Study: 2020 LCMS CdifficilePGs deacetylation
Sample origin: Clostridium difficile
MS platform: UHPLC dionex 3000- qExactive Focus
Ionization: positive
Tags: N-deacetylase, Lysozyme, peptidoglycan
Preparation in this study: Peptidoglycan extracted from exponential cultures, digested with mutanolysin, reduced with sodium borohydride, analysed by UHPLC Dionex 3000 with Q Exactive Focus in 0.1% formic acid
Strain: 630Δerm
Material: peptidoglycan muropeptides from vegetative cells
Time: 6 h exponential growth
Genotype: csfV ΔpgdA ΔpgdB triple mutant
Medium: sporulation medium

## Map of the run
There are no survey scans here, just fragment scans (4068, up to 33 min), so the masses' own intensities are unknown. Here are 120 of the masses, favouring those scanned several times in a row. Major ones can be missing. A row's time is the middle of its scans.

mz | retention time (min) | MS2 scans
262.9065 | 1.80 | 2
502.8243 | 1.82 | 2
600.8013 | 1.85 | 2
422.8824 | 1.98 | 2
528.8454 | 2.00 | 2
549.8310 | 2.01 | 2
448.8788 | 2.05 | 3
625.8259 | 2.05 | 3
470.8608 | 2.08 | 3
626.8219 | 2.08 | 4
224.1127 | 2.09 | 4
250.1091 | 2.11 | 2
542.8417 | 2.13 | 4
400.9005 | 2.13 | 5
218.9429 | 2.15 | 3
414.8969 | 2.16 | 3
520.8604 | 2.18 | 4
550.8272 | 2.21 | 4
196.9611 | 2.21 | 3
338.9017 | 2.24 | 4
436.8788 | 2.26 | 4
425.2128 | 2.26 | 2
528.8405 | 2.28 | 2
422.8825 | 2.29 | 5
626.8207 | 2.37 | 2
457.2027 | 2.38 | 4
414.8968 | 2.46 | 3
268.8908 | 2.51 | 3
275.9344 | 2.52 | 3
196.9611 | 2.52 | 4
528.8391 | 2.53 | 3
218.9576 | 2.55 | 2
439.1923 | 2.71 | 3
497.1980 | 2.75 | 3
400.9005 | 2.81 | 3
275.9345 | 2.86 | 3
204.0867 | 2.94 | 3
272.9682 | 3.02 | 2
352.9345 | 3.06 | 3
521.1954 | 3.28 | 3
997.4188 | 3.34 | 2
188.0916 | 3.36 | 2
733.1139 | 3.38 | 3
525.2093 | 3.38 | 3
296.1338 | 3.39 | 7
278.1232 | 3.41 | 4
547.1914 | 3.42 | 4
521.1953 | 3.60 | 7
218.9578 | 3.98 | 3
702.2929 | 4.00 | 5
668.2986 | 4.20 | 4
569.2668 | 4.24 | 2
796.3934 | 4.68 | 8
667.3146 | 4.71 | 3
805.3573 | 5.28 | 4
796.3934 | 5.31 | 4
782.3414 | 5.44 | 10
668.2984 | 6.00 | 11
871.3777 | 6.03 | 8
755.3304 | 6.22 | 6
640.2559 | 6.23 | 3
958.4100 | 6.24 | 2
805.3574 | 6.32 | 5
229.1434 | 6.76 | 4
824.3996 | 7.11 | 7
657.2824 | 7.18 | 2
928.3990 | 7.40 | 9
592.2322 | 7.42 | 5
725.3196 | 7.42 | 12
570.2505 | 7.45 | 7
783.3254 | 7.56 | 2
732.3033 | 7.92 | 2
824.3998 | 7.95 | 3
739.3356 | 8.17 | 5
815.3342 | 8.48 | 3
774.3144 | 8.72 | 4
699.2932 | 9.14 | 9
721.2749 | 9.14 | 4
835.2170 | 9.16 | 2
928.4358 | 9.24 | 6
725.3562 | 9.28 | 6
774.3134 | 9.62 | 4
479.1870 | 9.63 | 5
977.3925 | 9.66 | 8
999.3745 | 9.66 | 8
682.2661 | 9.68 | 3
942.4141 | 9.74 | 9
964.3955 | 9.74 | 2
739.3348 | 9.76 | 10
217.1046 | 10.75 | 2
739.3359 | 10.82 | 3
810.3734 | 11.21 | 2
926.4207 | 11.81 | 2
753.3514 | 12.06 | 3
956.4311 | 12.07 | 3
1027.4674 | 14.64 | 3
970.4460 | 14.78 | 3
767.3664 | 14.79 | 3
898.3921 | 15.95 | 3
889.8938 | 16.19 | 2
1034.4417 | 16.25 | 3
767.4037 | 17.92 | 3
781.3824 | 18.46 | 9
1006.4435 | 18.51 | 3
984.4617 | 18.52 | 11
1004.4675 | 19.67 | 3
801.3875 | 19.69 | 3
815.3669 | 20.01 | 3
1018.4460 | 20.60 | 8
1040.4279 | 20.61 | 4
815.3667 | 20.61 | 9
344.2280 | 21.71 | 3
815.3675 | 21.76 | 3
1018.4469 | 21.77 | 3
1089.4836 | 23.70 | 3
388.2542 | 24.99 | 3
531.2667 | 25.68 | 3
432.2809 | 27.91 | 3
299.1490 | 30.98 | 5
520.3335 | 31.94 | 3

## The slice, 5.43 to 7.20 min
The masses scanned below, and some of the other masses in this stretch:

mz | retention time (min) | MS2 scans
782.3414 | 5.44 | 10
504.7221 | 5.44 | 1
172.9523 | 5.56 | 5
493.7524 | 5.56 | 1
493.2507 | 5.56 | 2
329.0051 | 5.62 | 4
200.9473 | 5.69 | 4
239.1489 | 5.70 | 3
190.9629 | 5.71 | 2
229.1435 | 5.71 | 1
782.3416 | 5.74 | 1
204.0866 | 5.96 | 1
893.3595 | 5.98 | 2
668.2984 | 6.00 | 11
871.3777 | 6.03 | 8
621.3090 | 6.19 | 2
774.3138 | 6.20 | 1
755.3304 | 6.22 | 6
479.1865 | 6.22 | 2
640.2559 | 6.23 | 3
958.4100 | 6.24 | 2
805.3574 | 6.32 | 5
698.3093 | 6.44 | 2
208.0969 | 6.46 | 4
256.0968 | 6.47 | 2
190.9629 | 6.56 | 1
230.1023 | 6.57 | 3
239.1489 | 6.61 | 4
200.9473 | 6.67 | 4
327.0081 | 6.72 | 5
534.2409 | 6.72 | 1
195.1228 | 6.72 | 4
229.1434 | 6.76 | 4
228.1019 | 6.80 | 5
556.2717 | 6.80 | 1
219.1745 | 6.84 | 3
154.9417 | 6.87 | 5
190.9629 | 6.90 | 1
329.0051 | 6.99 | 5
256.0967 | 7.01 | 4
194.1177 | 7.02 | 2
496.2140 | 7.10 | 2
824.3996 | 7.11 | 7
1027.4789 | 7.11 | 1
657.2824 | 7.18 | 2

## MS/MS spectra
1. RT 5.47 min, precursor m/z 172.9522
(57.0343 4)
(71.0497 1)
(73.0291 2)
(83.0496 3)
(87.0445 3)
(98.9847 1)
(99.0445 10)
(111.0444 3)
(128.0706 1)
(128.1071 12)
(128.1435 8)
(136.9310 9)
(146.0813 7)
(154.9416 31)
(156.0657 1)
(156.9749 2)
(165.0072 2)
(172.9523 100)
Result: Mass differences fit H2O to 154.9416, 2 H2O to 136.9310. No formula scored well. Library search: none.

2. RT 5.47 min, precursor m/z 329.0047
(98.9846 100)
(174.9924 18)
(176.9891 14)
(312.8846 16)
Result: [M+K]+ of C10H14N2O4S2; a weak lead is sultiame, NS(=O)(=O)c1ccc(N2CCCCS2(=O)=O)cc1 or something close to it. Estimated probability 0.65. Class: Benzene and substituted derivatives.
Possible structures for C10H14N2O4S2 [M+K]+ (probability): sultiame, NS(=O)(=O)c1ccc(N2CCCCS2(=O)=O)cc1, p=0.30; something else, p=0.70
Peaks: 98.9846 C2H4KO2+; 176.9891 C6H6KN2S+

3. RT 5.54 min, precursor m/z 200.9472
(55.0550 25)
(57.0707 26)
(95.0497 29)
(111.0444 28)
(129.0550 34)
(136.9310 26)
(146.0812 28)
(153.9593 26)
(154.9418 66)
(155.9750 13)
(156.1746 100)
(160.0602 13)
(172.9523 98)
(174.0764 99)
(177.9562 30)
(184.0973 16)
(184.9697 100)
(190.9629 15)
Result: No formula scored well. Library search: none.

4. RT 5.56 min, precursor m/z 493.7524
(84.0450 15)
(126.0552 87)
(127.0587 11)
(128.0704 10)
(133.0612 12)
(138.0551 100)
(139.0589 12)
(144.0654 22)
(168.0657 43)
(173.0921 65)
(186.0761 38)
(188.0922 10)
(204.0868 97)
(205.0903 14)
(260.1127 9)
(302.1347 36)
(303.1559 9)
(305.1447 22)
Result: By mass alone: 173.0921 C7H13N2O3+, 168.0657 C8H10NO3+, 144.0654 C6H10NO3+, 138.0551 C7H8NO2+, 128.0704 C6H10NO2+, 126.0552 C6H8NO2+, 84.0450 C4H6NO+. Often a marker: 84.0450 (glutamate or glutamine fragment); isomers are possible. No formula scored well. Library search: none.

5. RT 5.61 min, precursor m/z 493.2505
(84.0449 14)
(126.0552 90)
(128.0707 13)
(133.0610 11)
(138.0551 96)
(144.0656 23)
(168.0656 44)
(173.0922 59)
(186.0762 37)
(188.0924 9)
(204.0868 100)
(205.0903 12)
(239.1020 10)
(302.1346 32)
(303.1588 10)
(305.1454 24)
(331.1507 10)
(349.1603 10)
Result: By mass alone: 173.0922 C7H13N2O3+, 168.0656 C8H10NO3+, 144.0656 C6H10NO3+, 138.0551 C7H8NO2+, 128.0707 C6H10NO2+, 126.0552 C6H8NO2+, 84.0449 C4H6NO+. No formula scored well. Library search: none.

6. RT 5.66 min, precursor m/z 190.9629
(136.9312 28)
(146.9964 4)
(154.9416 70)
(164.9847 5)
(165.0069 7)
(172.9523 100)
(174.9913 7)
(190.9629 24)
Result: Likely inorganic or metal-containing ion. Estimated probability 0.80.

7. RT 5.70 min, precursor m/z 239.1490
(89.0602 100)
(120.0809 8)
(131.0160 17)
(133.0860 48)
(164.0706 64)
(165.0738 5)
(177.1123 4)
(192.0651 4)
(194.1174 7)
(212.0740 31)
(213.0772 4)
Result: By mass alone: 133.0860 C6H13O3+, 120.0809 C8H10N+, 89.0602 C4H9O2+. Often a marker: 133.0860 (polyethylene glycol unit), 89.0602 (polyethylene glycol unit); isomers are possible. No formula scored well. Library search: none.

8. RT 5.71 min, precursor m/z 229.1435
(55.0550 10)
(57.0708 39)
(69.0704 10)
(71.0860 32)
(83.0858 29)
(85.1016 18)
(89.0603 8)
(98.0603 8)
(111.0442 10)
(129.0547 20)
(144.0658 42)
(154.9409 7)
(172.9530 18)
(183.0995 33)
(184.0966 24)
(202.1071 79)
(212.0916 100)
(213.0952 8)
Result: Tentative composition C10H22NaO4+. The call may need more than this one scan.

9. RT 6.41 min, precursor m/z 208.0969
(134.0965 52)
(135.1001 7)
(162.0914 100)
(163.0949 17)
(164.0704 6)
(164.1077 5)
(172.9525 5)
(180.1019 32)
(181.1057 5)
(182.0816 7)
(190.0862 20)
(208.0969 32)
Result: Likely formula C11H13NO3 ([M+H]+, ion C11H14NO3+). Estimated probability 0.77.
Peaks: 134.0965 C9H12N+ loss of C2H2O3; 162.0914 C10H12NO+ loss of CH2O2; 164.0704 C9H10NO2+ loss of C2H4O; 164.1077 C10H14NO+ loss of CO2; 180.1019 C10H14NO2+ loss of CO; 182.0816 C9H12NO3+ loss of C2H2; 190.0862 C11H12NO2+ loss of H2O; 208.0969 precursor

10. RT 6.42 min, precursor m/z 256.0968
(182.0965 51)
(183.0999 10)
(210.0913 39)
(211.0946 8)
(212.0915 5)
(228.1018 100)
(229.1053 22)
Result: Tentative composition C15H14NO3+. Estimated probability 0.77.
Peaks: 182.0965 C13H12N+ loss of C2H2O3; 210.0913 C14H12NO+ loss of CH2O2; 228.1018 C14H14NO2+ loss of CO

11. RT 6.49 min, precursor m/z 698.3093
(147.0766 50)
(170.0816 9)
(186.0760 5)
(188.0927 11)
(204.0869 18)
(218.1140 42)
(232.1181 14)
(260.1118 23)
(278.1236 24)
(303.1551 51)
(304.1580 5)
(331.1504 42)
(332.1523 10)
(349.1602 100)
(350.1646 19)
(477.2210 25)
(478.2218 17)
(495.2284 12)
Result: By mass alone: 170.0816 C8H12NO3+, 147.0766 C5H11N2O3+. No formula scored well. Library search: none.

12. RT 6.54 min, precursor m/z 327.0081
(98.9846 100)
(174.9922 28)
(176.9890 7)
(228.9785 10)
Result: No formula scored well. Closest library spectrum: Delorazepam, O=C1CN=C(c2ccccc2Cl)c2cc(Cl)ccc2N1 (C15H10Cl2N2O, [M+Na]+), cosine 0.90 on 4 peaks; too weak to name it.

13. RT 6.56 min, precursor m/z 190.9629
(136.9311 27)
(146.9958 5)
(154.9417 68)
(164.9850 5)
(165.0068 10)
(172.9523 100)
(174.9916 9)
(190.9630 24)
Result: Likely inorganic or metal-containing ion. Estimated probability 0.80.

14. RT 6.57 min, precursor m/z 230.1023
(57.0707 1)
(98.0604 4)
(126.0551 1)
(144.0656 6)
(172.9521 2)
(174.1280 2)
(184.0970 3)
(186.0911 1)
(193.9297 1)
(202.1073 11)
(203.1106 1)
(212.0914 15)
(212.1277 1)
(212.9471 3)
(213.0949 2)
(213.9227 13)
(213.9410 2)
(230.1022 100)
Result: Likely formula C10H15NO5 ([M+H]+, ion C10H16NO5+). Estimated probability 0.73.
Peaks: 57.0707 C4H9+; 98.0604 C5H8NO+; 126.0551 C6H8NO2+; 144.0656 C6H10NO3+ loss of C4H6O2; 184.0970 C9H14NO3+ loss of CH2O2; 202.1073 C9H16NO4+ loss of CO; 212.0914 C10H14NO4+ loss of H2O; 230.1022 precursor

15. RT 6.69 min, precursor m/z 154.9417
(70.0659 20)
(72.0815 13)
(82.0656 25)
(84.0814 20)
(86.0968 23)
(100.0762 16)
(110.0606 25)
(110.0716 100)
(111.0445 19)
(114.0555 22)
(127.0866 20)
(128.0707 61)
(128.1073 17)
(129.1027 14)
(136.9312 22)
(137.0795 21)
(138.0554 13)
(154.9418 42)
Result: Mass differences fit H2O to 136.9312. No formula scored well. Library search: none.

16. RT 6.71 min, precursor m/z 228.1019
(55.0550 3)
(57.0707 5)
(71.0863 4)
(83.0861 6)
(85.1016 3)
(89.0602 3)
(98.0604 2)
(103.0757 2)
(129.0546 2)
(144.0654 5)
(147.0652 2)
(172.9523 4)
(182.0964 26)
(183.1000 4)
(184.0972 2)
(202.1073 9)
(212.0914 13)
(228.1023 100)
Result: Likely formula C14H13NO2 ([M+H]+, ion C14H14NO2+).

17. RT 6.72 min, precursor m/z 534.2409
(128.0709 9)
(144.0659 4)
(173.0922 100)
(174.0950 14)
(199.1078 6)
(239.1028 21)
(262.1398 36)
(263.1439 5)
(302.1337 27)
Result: By mass alone: 173.0922 C7H13N2O3+, 128.0709 C6H10NO2+. No formula scored well. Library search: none.

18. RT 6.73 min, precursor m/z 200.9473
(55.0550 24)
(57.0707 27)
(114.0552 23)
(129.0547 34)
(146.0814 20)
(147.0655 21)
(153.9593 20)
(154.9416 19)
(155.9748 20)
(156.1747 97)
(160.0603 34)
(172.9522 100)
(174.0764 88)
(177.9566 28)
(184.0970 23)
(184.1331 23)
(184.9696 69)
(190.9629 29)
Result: Mass differences fit CH2O2 to 154.9416. No formula scored well. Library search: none.

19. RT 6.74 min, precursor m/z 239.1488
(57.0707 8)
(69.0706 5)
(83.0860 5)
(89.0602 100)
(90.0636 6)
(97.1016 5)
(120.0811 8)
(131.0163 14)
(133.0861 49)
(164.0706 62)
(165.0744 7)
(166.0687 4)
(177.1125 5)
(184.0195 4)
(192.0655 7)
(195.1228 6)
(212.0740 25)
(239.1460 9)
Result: By mass alone: 133.0861 C6H13O3+, 120.0811 C8H10N+, 97.1016 C7H13+, 89.0602 C4H9O2+. Often a marker: 133.0861 (polyethylene glycol unit), 89.0602 (polyethylene glycol unit); isomers are possible. No formula scored well. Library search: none.

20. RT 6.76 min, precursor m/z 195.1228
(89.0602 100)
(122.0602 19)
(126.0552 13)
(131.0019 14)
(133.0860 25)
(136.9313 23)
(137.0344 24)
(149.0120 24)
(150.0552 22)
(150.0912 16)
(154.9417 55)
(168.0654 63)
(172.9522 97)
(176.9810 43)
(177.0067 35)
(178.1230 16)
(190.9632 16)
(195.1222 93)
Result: By mass alone: 150.0912 C9H12NO+, 133.0860 C6H13O3+, 122.0602 C7H8NO+, 89.0602 C4H9O2+. Often a marker: 133.0860 (polyethylene glycol unit), 89.0602 (polyethylene glycol unit); isomers are possible. No formula scored well. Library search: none.

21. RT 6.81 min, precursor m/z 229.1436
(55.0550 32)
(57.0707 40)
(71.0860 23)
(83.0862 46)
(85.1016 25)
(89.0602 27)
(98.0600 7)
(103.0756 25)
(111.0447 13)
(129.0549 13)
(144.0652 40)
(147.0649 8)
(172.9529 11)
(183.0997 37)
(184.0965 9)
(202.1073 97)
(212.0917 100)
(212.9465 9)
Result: Tentative composition C10H22NaO4+. The call may need more than this one scan.

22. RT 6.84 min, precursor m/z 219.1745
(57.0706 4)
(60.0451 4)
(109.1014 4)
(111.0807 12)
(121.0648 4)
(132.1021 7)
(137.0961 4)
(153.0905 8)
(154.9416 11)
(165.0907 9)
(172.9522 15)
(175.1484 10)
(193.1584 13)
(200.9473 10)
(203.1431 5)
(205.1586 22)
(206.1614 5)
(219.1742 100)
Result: The ion is C15H23O+.

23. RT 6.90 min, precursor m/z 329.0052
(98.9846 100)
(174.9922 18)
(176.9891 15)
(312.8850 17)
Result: Likely formula C10H14N2O4S2 ([M+K]+, ion C10H14KN2O4S2+). Estimated probability 0.99. Class: Benzene and substituted derivatives.
Peaks: 98.9846 C2H4KO2+; 176.9891 C6H6KN2S+

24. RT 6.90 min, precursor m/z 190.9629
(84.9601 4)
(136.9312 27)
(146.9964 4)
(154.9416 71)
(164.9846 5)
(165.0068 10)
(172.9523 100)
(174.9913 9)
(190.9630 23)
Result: Likely inorganic or metal-containing ion. Estimated probability 0.80.

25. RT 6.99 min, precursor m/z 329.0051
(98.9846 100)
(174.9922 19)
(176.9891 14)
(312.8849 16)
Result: Likely formula C10H14N2O4S2 ([M+K]+, ion C10H14KN2O4S2+). Estimated probability 1.00. Class: Benzene and substituted derivatives.
Peaks: 98.9846 C2H4KO2+; 176.9891 C6H6KN2S+

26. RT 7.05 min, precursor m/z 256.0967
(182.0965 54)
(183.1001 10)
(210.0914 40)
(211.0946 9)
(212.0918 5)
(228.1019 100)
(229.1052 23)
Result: Tentative composition C15H14NO3+. Estimated probability 0.77.
Peaks: 182.0965 C13H12N+ loss of C2H2O3; 210.0914 C14H12NO+ loss of CH2O2; 228.1019 C14H14NO2+ loss of CO

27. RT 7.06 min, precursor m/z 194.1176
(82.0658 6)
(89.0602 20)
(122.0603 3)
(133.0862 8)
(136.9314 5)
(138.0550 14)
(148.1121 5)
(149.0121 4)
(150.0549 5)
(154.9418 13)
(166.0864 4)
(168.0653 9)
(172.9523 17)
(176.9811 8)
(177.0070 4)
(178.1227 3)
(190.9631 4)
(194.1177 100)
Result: Likely formula C11H15NO2 ([M+H]+, ion C11H16NO2+).

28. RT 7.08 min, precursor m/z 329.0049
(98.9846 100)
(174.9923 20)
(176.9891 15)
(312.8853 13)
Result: Likely formula C10H14N2O4S2 ([M+K]+, ion C10H14KN2O4S2+). Estimated probability 1.00. Class: Benzene and substituted derivatives.
Peaks: 98.9846 C2H4KO2+; 176.9891 C6H6KN2S+

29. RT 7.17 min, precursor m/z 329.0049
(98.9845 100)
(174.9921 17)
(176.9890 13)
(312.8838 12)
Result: Likely formula C10H14N2O4S2 ([M+K]+, ion C10H14KN2O4S2+). Estimated probability 1.00. Class: Benzene and substituted derivatives.
Peaks: 98.9845 C2H4KO2+; 176.9890 C6H6KN2S+

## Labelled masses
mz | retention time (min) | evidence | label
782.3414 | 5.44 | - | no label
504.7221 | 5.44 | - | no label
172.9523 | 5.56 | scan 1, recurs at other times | no label (perhaps background, or a peak's tail)
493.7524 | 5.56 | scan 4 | no label
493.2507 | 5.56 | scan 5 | no label
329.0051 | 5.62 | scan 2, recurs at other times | tentatively sultiame or an isomer, C10H14N2O4S2 [M+K]+ (perhaps background, or a peak's tail)
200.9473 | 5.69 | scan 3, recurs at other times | no label (perhaps background, or a peak's tail)
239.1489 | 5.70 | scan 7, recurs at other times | no label (perhaps background, or a peak's tail)
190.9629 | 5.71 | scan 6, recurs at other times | probably an inorganic or metal-containing ion (perhaps background, or a peak's tail)
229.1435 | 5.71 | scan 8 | tentatively C10H22NaO4+
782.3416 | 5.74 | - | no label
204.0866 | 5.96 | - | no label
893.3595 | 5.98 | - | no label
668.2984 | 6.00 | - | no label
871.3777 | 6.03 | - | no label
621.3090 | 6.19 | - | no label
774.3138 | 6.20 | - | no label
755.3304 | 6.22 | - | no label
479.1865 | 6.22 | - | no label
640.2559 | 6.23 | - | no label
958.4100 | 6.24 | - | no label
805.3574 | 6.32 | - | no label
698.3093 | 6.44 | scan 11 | no label
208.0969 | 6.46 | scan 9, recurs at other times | probably C11H13NO3 [M+H]+ (perhaps background, or a peak's tail)
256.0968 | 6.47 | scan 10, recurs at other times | tentatively C15H14NO3+ (perhaps background, or a peak's tail)
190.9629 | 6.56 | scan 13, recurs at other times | probably an inorganic or metal-containing ion (perhaps background, or a peak's tail)
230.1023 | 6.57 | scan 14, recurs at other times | probably C10H15NO5 [M+H]+ (perhaps background, or a peak's tail)
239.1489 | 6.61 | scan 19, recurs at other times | no label (perhaps background, or a peak's tail)
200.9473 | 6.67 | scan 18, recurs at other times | no label (perhaps background, or a peak's tail)
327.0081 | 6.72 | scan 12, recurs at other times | no label (perhaps background, or a peak's tail)
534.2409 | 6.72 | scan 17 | no label
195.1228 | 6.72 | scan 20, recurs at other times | no label (perhaps background, or a peak's tail)
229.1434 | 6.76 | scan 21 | tentatively C10H22NaO4+
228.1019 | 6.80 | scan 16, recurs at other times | probably C14H13NO2 [M+H]+ (perhaps background, or a peak's tail)
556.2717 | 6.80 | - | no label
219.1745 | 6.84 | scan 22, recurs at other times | probably C15H23O+ (perhaps background, or a peak's tail)
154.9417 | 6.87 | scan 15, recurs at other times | no label (perhaps background, or a peak's tail)
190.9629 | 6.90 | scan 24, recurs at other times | probably an inorganic or metal-containing ion (perhaps background, or a peak's tail)
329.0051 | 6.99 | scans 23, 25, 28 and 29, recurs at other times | probably C10H14N2O4S2 [M+K]+ (perhaps background, or a peak's tail)
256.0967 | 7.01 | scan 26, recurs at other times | tentatively C15H14NO3+ (perhaps background, or a peak's tail)
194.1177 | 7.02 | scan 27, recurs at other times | probably C11H15NO2 [M+H]+ (perhaps background, or a peak's tail)
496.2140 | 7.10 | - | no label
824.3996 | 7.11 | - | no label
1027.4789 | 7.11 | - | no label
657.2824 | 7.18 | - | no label